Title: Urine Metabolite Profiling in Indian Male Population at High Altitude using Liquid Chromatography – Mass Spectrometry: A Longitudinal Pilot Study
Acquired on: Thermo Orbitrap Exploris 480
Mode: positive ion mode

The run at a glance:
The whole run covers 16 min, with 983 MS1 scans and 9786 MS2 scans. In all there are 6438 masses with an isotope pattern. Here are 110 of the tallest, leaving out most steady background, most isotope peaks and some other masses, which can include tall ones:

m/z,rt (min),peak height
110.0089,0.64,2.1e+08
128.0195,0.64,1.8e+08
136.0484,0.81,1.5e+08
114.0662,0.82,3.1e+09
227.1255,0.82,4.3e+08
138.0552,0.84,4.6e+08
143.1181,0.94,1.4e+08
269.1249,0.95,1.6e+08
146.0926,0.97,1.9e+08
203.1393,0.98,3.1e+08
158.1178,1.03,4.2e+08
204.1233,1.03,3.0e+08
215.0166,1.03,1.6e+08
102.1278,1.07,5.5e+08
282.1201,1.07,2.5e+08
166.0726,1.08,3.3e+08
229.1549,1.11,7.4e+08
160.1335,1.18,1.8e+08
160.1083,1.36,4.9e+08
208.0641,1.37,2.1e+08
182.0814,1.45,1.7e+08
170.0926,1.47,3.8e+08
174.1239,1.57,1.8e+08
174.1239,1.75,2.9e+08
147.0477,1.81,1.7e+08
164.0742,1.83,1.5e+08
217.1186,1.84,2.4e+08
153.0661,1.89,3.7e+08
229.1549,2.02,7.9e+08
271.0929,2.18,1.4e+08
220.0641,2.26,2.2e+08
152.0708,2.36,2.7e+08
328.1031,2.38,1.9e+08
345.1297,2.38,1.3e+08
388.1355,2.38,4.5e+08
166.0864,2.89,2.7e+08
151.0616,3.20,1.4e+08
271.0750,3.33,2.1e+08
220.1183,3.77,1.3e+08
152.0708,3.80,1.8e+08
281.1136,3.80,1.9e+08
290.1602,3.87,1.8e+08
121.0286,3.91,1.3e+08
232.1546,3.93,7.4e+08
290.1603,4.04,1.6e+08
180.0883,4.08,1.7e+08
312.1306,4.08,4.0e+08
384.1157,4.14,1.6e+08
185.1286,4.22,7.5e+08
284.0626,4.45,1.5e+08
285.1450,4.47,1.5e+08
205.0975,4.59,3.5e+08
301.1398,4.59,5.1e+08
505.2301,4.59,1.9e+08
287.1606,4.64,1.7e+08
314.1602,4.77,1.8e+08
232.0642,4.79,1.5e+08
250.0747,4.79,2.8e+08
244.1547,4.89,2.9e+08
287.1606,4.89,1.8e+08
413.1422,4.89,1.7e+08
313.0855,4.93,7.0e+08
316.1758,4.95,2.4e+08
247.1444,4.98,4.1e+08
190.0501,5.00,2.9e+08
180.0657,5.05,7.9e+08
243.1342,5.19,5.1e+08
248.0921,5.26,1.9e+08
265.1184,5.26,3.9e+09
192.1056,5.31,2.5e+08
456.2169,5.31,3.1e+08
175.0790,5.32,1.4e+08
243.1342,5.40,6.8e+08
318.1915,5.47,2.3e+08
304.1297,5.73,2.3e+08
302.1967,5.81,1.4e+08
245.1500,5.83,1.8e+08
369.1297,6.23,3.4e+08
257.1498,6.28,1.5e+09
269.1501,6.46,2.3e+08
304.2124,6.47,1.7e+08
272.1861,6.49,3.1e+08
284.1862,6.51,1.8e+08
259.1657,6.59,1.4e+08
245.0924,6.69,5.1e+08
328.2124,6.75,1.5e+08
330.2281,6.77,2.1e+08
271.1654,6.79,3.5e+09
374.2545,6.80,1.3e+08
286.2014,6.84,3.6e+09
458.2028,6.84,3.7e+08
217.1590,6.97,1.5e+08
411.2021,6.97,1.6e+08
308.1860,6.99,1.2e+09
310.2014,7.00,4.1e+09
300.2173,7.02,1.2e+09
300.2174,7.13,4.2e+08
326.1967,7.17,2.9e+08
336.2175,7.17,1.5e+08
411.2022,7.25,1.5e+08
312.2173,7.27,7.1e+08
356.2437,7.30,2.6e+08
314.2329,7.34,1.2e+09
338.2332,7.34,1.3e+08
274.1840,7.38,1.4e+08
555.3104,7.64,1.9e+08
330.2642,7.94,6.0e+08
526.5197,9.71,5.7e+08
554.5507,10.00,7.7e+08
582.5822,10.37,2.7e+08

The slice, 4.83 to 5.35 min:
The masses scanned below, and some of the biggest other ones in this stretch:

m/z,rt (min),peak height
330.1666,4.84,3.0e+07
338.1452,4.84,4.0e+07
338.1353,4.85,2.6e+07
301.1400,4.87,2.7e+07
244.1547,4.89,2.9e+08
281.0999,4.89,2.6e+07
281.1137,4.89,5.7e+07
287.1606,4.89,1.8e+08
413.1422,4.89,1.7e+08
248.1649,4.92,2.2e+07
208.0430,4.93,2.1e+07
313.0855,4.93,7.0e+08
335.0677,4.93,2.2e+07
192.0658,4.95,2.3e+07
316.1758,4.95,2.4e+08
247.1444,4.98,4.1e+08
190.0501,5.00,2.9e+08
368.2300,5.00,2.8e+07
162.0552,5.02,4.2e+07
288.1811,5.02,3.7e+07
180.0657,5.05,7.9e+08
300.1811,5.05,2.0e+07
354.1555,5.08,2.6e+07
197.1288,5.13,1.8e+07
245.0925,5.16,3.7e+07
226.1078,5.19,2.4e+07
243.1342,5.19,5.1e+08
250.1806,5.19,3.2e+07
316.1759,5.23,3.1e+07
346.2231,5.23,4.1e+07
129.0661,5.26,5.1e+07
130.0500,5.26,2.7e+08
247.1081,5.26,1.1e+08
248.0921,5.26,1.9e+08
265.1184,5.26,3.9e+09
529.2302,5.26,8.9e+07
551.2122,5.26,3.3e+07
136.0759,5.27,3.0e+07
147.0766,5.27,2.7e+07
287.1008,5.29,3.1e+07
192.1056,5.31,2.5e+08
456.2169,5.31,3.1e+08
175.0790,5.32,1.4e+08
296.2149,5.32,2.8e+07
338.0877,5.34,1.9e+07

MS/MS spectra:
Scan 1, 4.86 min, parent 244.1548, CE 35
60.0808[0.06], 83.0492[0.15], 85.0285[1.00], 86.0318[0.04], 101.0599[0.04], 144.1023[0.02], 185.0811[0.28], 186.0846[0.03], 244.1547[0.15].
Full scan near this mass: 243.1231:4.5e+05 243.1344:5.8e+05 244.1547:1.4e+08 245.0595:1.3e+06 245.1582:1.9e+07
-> Lipid CAR 5:1 (C12H22NO4, [M]+), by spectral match.
Peak assignments: 244.1547 C12H22NO4+ (precursor); 185.0811 C9H13O4+; 144.1023 C7H14NO2+; 101.0599 C5H9O2+; 85.0285 C4H5O2+; 83.0492 C5H7O+; 60.0808 C3H10N+

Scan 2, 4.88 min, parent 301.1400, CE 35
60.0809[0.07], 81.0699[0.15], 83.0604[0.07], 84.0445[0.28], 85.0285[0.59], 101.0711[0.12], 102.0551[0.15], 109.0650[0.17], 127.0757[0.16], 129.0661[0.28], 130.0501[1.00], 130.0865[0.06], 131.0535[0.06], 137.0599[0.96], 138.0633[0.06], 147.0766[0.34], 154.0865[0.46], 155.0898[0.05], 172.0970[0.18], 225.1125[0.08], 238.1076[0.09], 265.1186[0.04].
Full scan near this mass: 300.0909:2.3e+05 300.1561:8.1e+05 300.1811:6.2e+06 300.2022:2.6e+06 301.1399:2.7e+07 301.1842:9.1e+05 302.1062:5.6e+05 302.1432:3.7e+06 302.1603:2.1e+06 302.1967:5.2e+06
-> C13H21N2O6+; most likely C13H20N2O6 as [M+H]+. No structure assigned.
Peak assignments: 265.1186 C13H17N2O4+; 238.1076 C12H16NO4+; 225.1125 C12H17O4+; 172.0970 C8H14NO3+; 154.0865 C8H12NO2+; 147.0766 C5H11N2O3+; 137.0599 C8H9O2+; 130.0865 C6H12NO2+; 130.0501 C5H8NO3+; 129.0661 C5H9N2O2+; 127.0757 C7H11O2+; 109.0650 C7H9O+; 102.0551 C4H8NO2+; 101.0711 C4H9N2O+; 85.0285 C4H5O2+; 84.0445 C4H6NO+; 83.0604 C4H7N2+; 81.0699 C6H9+; 60.0809 C3H10N+

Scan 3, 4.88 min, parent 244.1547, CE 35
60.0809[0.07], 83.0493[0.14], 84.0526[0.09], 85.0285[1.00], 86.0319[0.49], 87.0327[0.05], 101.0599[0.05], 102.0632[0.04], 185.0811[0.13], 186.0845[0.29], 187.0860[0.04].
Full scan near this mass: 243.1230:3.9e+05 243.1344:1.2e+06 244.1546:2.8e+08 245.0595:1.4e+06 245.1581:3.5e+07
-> [M+H]+ of CAR 5:1, C12H21NO4 (rule-based lipid annotation).
Peak assignments: 185.0811 C9H13O4+; 101.0599 C5H9O2+; 85.0285 C4H5O2+; 83.0493 C5H7O+; 60.0809 C3H10N+

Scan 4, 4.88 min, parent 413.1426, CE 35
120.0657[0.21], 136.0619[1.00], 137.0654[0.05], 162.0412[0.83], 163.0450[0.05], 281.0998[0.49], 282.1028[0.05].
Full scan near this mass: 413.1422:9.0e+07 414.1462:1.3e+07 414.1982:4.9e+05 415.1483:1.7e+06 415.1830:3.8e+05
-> [M+H]+, C15H20N6O8, CC(O)C(NC(=O)Nc1ncnc2c1ncn2C1OC(CO)C(O)C1O)C(=O)O, N6-Threonylcarbamoyladenosine [level 2]. Class: Nucleosides, nucleotides, and analogues / Purine nucleosides.
Peak assignments: 281.0998 C10H13N6O4+ (piece *n1cnc2c(NC(=O)NC(C(=O)O)C(C)O)ncnc21); 162.0412 C6H4N5O+; 136.0619 C5H6N5+ protonated adenine; 120.0657 C4H10NO3+ (piece *NC(C(=O)O)C(C)O)

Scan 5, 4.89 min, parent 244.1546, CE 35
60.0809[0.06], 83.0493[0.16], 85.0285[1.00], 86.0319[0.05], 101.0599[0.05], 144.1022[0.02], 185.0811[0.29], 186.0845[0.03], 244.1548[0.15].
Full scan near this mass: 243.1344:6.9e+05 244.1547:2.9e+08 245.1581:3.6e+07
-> CAR 5:1, C12H22NO4, [M]+ (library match). Double-bond position and branching are not determined.
Peak assignments: 244.1548 C12H22NO4+ (precursor); 185.0811 C9H13O4+; 144.1022 C7H14NO2+; 101.0599 C5H9O2+; 85.0285 C4H5O2+; 83.0493 C5H7O+; 60.0809 C3H10N+

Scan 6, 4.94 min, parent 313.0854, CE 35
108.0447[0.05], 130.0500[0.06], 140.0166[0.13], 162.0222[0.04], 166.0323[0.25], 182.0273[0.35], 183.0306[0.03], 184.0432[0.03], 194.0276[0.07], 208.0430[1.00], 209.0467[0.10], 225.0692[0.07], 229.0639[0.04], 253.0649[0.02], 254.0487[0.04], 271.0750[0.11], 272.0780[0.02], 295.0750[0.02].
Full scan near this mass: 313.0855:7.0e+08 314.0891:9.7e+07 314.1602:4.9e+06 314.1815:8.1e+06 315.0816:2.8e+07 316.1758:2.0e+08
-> [M+H]+ of C13H16N2O5S, probably Acetaminophen mercapturate, CC(=O)Nc1ccc(O)c(SCC(NC(C)=O)C(=O)O)c1. Likely class: Carboxylic acids and derivatives.
Candidates for C13H16N2O5S [M+H]+, with the chance of each: Acetaminophen mercapturate, CC(=O)Nc1ccc(O)c(SCC(NC(C)=O)C(=O)O)c1: 0.75; other: 0.25
Peak assignments: 271.0750 C11H15N2O4S+; 254.0487 C11H12NO4S+; 225.0692 C10H13N2O2S+; 208.0430 C10H10NO2S+; 194.0276 C9H8NO2S+; 182.0273 C8H8NO2S+ (piece *Sc1cc(NC(C)=O)ccc1O); 166.0323 C8H8NOS+; 162.0222 C5H8NO3S+ (piece *SCC(NC(C)=O)C(=O)O); 140.0166 C6H6NOS+; 130.0500 C5H8NO3+ (piece *CC(NC(C)=O)C(=O)O); 108.0447 C6H6NO+

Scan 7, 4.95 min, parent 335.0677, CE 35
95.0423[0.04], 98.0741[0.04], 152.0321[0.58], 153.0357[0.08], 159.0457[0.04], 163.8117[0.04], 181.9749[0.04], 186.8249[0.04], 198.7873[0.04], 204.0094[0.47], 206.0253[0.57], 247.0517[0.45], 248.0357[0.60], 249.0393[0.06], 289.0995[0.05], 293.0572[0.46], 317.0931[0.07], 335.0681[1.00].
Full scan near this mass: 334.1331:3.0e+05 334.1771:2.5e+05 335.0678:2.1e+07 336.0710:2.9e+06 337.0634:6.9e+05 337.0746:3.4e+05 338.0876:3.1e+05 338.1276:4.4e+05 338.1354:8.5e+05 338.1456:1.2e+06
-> Comes out with scan 6, and together they fit one molecule, C13H16N2O5S, as [M+H]+ there and [M+Na]+ here. [M+Na]+ of C13H16N2O5S, probably Acetaminophen mercapturate, CC(=O)Nc1ccc(O)c(SCC(NC(C)=O)C(=O)O)c1. Likely class: Carboxylic acids and derivatives.
Candidates for C13H16N2O5S [M+Na]+, with the chance of each: Acetaminophen mercapturate, CC(=O)Nc1ccc(O)c(SCC(NC(C)=O)C(=O)O)c1: 0.73; other: 0.27
Peak assignments: 335.0681 C13H16N2NaO5S+ (precursor); 293.0572 C11H14N2NaO4S+; 248.0357 C10H11NNaO3S+; 247.0517 C10H12N2NaO2S+; 206.0253 C8H9NNaO2S+; 204.0094 C8H7NNaO2S+; 159.0457 C5H12NaO2S+; 152.0321 C5H7NNaO3+

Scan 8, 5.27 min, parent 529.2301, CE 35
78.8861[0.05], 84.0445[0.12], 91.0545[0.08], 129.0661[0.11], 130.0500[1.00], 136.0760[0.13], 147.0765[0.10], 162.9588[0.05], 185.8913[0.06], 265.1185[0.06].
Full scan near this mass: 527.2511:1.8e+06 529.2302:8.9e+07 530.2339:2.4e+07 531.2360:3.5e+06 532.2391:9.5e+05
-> Composition C26H33N4O8+; not identified further. Likely class: Carboxylic acids and derivatives.
Peak assignments: 265.1185 C13H17N2O4+; 147.0765 C5H11N2O3+; 136.0760 C8H10NO+; 130.0500 C5H8NO3+; 129.0661 C5H9N2O2+; 91.0545 C7H7+; 84.0445 C4H6NO+

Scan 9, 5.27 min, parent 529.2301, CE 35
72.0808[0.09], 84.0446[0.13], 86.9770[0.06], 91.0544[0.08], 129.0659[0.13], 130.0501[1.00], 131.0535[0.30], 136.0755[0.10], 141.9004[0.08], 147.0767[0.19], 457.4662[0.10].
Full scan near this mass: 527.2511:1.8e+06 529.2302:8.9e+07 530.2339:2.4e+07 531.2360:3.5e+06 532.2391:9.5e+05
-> Composition C26H33N4O8+; not identified further. Likely class: Carboxylic acids and derivatives.
Peak assignments: 147.0767 C5H11N2O3+; 136.0755 C8H10NO+; 130.0501 C5H8NO3+; 129.0659 C5H9N2O2+; 91.0544 C7H7+; 84.0446 C4H6NO+; 72.0808 C4H10N+

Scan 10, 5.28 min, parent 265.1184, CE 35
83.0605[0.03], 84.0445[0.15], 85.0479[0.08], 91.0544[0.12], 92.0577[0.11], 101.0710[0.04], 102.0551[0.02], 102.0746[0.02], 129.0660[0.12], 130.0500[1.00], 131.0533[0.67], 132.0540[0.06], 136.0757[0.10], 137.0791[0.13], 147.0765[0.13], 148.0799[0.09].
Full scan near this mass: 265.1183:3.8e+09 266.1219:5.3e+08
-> [M+H]+ of C13H16N2O4: Phenylacetylglutamine, NC(=O)CCC(NC(=O)Cc1ccccc1)C(=O)O.
Candidates for C13H16N2O4 [M+H]+, with the chance of each: Phenylacetylglutamine, NC(=O)CCC(NC(=O)Cc1ccccc1)C(=O)O: 1.00; other: 0.00
Peak assignments: 147.0765 C5H11N2O3+ (piece *NC(CCC(N)=O)C(=O)O); 136.0757 C8H10NO+ (piece *NC(=O)Cc1ccccc1); 130.0500 C5H8NO3+ (piece *C(CCC(N)=O)C(=O)O); 129.0660 C5H9N2O2+; 101.0710 C4H9N2O+; 91.0544 C7H7+ benzyl/tropylium; 84.0445 C4H6NO+

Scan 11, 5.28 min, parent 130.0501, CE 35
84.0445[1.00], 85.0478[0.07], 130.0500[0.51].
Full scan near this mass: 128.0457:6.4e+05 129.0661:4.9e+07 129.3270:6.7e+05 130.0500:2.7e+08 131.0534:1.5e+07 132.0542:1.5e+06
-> Appears at about the same time as scan 10, which has this ion among its fragments, so it may be a piece formed before the scan. Going by this scan only: Composition C5H8NO3+; not identified further. Possibly formed in the source.
Peak assignments: 130.0500 C5H8NO3+ (precursor); 84.0445 C4H6NO+

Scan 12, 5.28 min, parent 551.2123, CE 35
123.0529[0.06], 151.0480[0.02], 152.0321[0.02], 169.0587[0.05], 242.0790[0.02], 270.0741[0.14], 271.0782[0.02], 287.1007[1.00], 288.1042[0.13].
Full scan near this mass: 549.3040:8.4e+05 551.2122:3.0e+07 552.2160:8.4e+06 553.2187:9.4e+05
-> Elutes with scan 10, and the two masses fit one molecule, C13H16N2O4, as [M+H]+ there and [2M+Na]+ here. So this ion is probably C26H32N4NaO8+.
Peak assignments: 287.1007 C13H16N2NaO4+; 270.0741 C13H13NNaO4+; 169.0587 C5H10N2NaO3+; 123.0529 C4H8N2NaO+

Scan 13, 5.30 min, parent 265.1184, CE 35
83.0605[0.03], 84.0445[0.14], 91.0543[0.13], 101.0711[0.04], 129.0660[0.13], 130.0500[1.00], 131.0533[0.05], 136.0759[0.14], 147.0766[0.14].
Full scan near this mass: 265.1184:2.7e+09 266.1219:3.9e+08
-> Putatively Phenylacetylglutamine (C13H16N2O4, [M+H]+): NC(=O)CCC(NC(=O)Cc1ccccc1)C(=O)O. (Organic acids and derivatives > Carboxylic acids and derivatives).
Peak assignments: 147.0766 C5H11N2O3+ (piece *NC(CCC(N)=O)C(=O)O); 136.0759 C8H10NO+ (piece *NC(=O)Cc1ccccc1); 130.0500 C5H8NO3+ (piece *C(CCC(N)=O)C(=O)O); 129.0660 C5H9N2O2+; 101.0711 C4H9N2O+; 91.0543 C7H7+ benzyl/tropylium; 84.0445 C4H6NO+; 83.0605 C4H7N2+

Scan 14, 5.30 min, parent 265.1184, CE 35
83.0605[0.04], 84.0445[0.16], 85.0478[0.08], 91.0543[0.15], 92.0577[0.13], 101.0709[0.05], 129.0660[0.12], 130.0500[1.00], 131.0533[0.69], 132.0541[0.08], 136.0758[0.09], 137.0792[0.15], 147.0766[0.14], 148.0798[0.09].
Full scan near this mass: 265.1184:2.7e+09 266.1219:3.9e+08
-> [M+H]+ of C13H16N2O4: Phenylacetylglutamine, NC(=O)CCC(NC(=O)Cc1ccccc1)C(=O)O. Likely class: Carboxylic acids and derivatives.
Candidates for C13H16N2O4 [M+H]+, with the chance of each: Phenylacetylglutamine, NC(=O)CCC(NC(=O)Cc1ccccc1)C(=O)O: 1.00; other: 0.00
Peak assignments: 147.0766 C5H11N2O3+ (piece *NC(CCC(N)=O)C(=O)O); 136.0758 C8H10NO+ (piece *NC(=O)Cc1ccccc1); 130.0500 C5H8NO3+ (piece *C(CCC(N)=O)C(=O)O); 129.0660 C5H9N2O2+; 101.0709 C4H9N2O+; 91.0543 C7H7+ benzyl/tropylium; 84.0445 C4H6NO+; 83.0605 C4H7N2+

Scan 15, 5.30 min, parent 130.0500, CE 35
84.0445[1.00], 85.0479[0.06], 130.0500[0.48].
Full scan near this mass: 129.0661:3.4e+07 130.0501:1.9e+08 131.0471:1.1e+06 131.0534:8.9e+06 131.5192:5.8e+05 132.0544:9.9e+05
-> Comes out with scan 10, whose fragments include this mass, so it may be a piece broken off in the ion source. Going by this scan only: Composition C5H8NO3+; not identified further. Likely class: Carboxylic acids and derivatives. Possibly formed in the source.
Peak assignments: 130.0500 C5H8NO3+ (precursor); 84.0445 C4H6NO+

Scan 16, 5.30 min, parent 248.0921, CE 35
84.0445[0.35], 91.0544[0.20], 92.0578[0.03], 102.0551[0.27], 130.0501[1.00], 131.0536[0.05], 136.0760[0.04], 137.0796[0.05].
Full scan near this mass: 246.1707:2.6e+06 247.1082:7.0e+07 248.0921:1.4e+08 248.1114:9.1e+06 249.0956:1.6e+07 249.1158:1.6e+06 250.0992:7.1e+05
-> Tentatively N-Phenylacetylglutamic acid, O=C(O)CCC(NC(=O)Cc1ccccc1)C(=O)O or a related isomer (C13H15NO5, [M+H-H2O]+).
Candidates for C13H15NO5 [M+H-H2O]+, with the chance of each: N-Phenylacetylglutamic acid, O=C(O)CCC(NC(=O)Cc1ccccc1)C(=O)O: 0.44; other: 0.56
Peak assignments: 136.0760 C8H10NO+; 130.0501 C5H8NO3+; 102.0551 C4H8NO2+; 91.0544 C7H7+; 84.0445 C4H6NO+

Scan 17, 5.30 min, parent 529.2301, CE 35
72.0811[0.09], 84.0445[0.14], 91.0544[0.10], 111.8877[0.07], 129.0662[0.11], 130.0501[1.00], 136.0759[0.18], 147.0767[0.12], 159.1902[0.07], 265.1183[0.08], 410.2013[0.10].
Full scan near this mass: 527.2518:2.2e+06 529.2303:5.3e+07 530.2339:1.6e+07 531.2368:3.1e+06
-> Appears at about the same time as scan 10, and together they fit one molecule, C13H16N2O4, as [M+H]+ there and [2M+H]+ here. The ion is then C26H33N4O8+.
Peak assignments: 265.1183 C13H17N2O4+; 147.0767 C5H11N2O3+; 136.0759 C8H10NO+; 130.0501 C5H8NO3+; 129.0662 C5H9N2O2+; 91.0544 C7H7+; 84.0445 C4H6NO+; 72.0811 C4H10N+

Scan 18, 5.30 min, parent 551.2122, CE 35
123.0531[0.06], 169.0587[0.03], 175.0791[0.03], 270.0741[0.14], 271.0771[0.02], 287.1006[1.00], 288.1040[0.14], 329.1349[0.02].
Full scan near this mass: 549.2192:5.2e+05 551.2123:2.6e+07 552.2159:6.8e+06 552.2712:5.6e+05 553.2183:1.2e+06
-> Appears at about the same time as scan 10, and the two masses fit one molecule, C13H16N2O4, as [M+H]+ there and [2M+Na]+ here. So this ion is probably C26H32N4NaO8+.
Peak assignments: 287.1006 C13H16N2NaO4+; 270.0741 C13H13NNaO4+; 123.0531 C4H8N2NaO+

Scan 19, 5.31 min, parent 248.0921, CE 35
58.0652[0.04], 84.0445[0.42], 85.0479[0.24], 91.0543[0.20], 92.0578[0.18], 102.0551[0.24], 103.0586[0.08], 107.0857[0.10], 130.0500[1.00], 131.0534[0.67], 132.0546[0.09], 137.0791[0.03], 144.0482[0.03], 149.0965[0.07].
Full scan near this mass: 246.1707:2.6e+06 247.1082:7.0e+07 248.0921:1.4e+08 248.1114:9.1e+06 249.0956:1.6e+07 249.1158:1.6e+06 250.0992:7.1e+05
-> [M+H-H2O]+ of C13H15NO5; best candidate, uncertain: N-Phenylacetylglutamic acid, O=C(O)CCC(NC(=O)Cc1ccccc1)C(=O)O. Likely class: Carboxylic acids and derivatives.
Candidates, with the chance of each: N-Phenylacetylglutamic acid, O=C(O)CCC(NC(=O)Cc1ccccc1)C(=O)O as [M+H-H2O]+: 0.64; 5-oxo-1-(2-phenylacetyl)pyrrolidine-2-carboxylic acid, O=C(O)C1CCC(=O)N1C(=O)Cc1ccccc1 as [M+H]+: 0.12; other: 0.24
Peak assignments: 149.0965 C10H13O+; 130.0500 C5H8NO3+; 107.0857 C8H11+; 102.0551 C4H8NO2+; 91.0543 C7H7+; 84.0445 C4H6NO+; 58.0652 C3H8N+

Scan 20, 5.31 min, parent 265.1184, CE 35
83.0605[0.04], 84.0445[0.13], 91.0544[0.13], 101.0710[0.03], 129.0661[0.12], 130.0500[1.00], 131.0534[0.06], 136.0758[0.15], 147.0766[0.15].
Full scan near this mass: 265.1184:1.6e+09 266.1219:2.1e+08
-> Putatively Phenylacetylglutamine (C13H16N2O4, [M+H]+): NC(=O)CCC(NC(=O)Cc1ccccc1)C(=O)O.
Peak assignments: 147.0766 C5H11N2O3+ (piece *NC(CCC(N)=O)C(=O)O); 136.0758 C8H10NO+ (piece *NC(=O)Cc1ccccc1); 130.0500 C5H8NO3+ (piece *C(CCC(N)=O)C(=O)O); 129.0661 C5H9N2O2+; 101.0710 C4H9N2O+; 91.0544 C7H7+ benzyl/tropylium; 84.0445 C4H6NO+; 83.0605 C4H7N2+

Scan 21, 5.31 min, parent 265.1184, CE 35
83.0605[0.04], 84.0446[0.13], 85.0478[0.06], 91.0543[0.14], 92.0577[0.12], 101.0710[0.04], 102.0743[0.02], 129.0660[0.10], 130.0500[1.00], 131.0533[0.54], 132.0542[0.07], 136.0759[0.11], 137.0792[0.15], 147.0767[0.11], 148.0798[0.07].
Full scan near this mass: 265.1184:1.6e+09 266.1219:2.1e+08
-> [M+H]+ of C13H16N2O4: Phenylacetylglutamine, NC(=O)CCC(NC(=O)Cc1ccccc1)C(=O)O. Likely class: Carboxylic acids and derivatives.
Candidates for C13H16N2O4 [M+H]+, with the chance of each: Phenylacetylglutamine, NC(=O)CCC(NC(=O)Cc1ccccc1)C(=O)O: 1.00; other: 0.00
Peak assignments: 147.0767 C5H11N2O3+ (piece *NC(CCC(N)=O)C(=O)O); 136.0759 C8H10NO+ (piece *NC(=O)Cc1ccccc1); 130.0500 C5H8NO3+ (piece *C(CCC(N)=O)C(=O)O); 129.0660 C5H9N2O2+; 101.0710 C4H9N2O+; 91.0543 C7H7+ benzyl/tropylium; 84.0446 C4H6NO+

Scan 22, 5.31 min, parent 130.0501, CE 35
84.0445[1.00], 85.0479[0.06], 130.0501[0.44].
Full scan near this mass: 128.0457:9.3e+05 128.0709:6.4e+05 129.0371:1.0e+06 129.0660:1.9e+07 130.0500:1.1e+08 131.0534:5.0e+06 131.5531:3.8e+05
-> Elutes with scan 10, whose fragments include this mass, so it may be a piece broken off in the ion source. Without that clue: Composition C5H8NO3+; not identified further. Possibly formed in the source.
Peak assignments: 130.0501 C5H8NO3+ (precursor); 84.0445 C4H6NO+

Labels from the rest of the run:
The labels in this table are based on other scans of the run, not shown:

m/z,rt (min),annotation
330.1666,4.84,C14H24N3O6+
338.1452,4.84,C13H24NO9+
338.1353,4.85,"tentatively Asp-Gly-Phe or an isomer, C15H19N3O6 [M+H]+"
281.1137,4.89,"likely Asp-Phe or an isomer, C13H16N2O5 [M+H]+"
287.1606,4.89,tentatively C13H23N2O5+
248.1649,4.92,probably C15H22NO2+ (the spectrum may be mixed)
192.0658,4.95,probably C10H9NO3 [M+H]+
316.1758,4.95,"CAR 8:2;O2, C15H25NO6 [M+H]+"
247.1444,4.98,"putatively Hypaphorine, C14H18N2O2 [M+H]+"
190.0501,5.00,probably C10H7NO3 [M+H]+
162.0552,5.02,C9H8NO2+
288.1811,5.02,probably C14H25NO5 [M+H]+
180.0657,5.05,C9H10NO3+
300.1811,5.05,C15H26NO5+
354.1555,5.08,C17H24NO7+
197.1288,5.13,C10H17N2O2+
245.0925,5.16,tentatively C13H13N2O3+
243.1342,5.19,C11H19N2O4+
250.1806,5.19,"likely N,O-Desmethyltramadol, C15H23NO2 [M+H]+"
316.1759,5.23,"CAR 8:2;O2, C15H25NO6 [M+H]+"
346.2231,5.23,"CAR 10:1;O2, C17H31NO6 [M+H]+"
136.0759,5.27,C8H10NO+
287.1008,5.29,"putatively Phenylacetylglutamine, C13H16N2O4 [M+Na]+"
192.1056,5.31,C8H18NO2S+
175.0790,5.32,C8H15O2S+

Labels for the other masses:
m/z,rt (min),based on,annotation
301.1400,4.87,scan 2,probably C13H20N2O6 [M+H]+
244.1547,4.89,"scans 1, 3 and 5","putatively CAR 5:1, C12H22NO4 [M]+"
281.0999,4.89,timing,probably an in-source fragment of the molecule that gives 413.1422 (putatively N6-Threonylcarbamoyladenosine)
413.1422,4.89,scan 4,"putatively N6-Threonylcarbamoyladenosine, C15H20N6O8 [M+H]+"
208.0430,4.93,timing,probably an in-source fragment of the molecule that gives 313.0855 (likely Acetaminophen mercapturate)
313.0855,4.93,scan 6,"likely Acetaminophen mercapturate, C13H16N2O5S [M+H]+"
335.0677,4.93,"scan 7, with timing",probably [M+Na]+ of the molecule that gives 313.0855 (likely Acetaminophen mercapturate)
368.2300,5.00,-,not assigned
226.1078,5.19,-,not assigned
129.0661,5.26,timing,probably an in-source fragment of the molecule that gives 265.1184 (Phenylacetylglutamine)
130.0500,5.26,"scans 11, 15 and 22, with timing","C5H8NO3+, probably an in-source fragment of the molecule that gives 265.1184 (Phenylacetylglutamine)"
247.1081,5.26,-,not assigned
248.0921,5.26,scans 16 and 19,"tentatively N-Phenylacetylglutamic acid or an isomer, C13H15NO5 [M+H-H2O]+"
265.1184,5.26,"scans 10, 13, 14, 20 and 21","Phenylacetylglutamine, C13H16N2O4 [M+H]+"
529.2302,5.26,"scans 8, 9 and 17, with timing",probably [2M+H]+ of the molecule that gives 265.1184 (Phenylacetylglutamine)
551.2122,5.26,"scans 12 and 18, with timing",probably [2M+Na]+ of the molecule that gives 265.1184 (Phenylacetylglutamine)
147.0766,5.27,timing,probably an in-source fragment of the molecule that gives 265.1184 (Phenylacetylglutamine)
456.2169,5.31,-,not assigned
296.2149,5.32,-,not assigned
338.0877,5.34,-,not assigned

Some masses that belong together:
- At 4.89 min, 2 masses probably come from one molecule, putatively N6-Threonylcarbamoyladenosine (C15H20N6O8): 413.1422 [M+H]+ and 281.0999 fragment.
- At 4.93 min, 3 masses probably come from one molecule, likely Acetaminophen mercapturate (C13H16N2O5S): 313.0855 [M+H]+, 335.0677 [M+Na]+ and 208.0430 fragment.
- At 5.26 min, 6 masses probably come from one molecule, Phenylacetylglutamine (C13H16N2O4): 265.1184 [M+H]+, 529.2302 [2M+H]+, 551.2122 [2M+Na]+, 129.0661 fragment, 130.0500 fragment and 147.0766 fragment.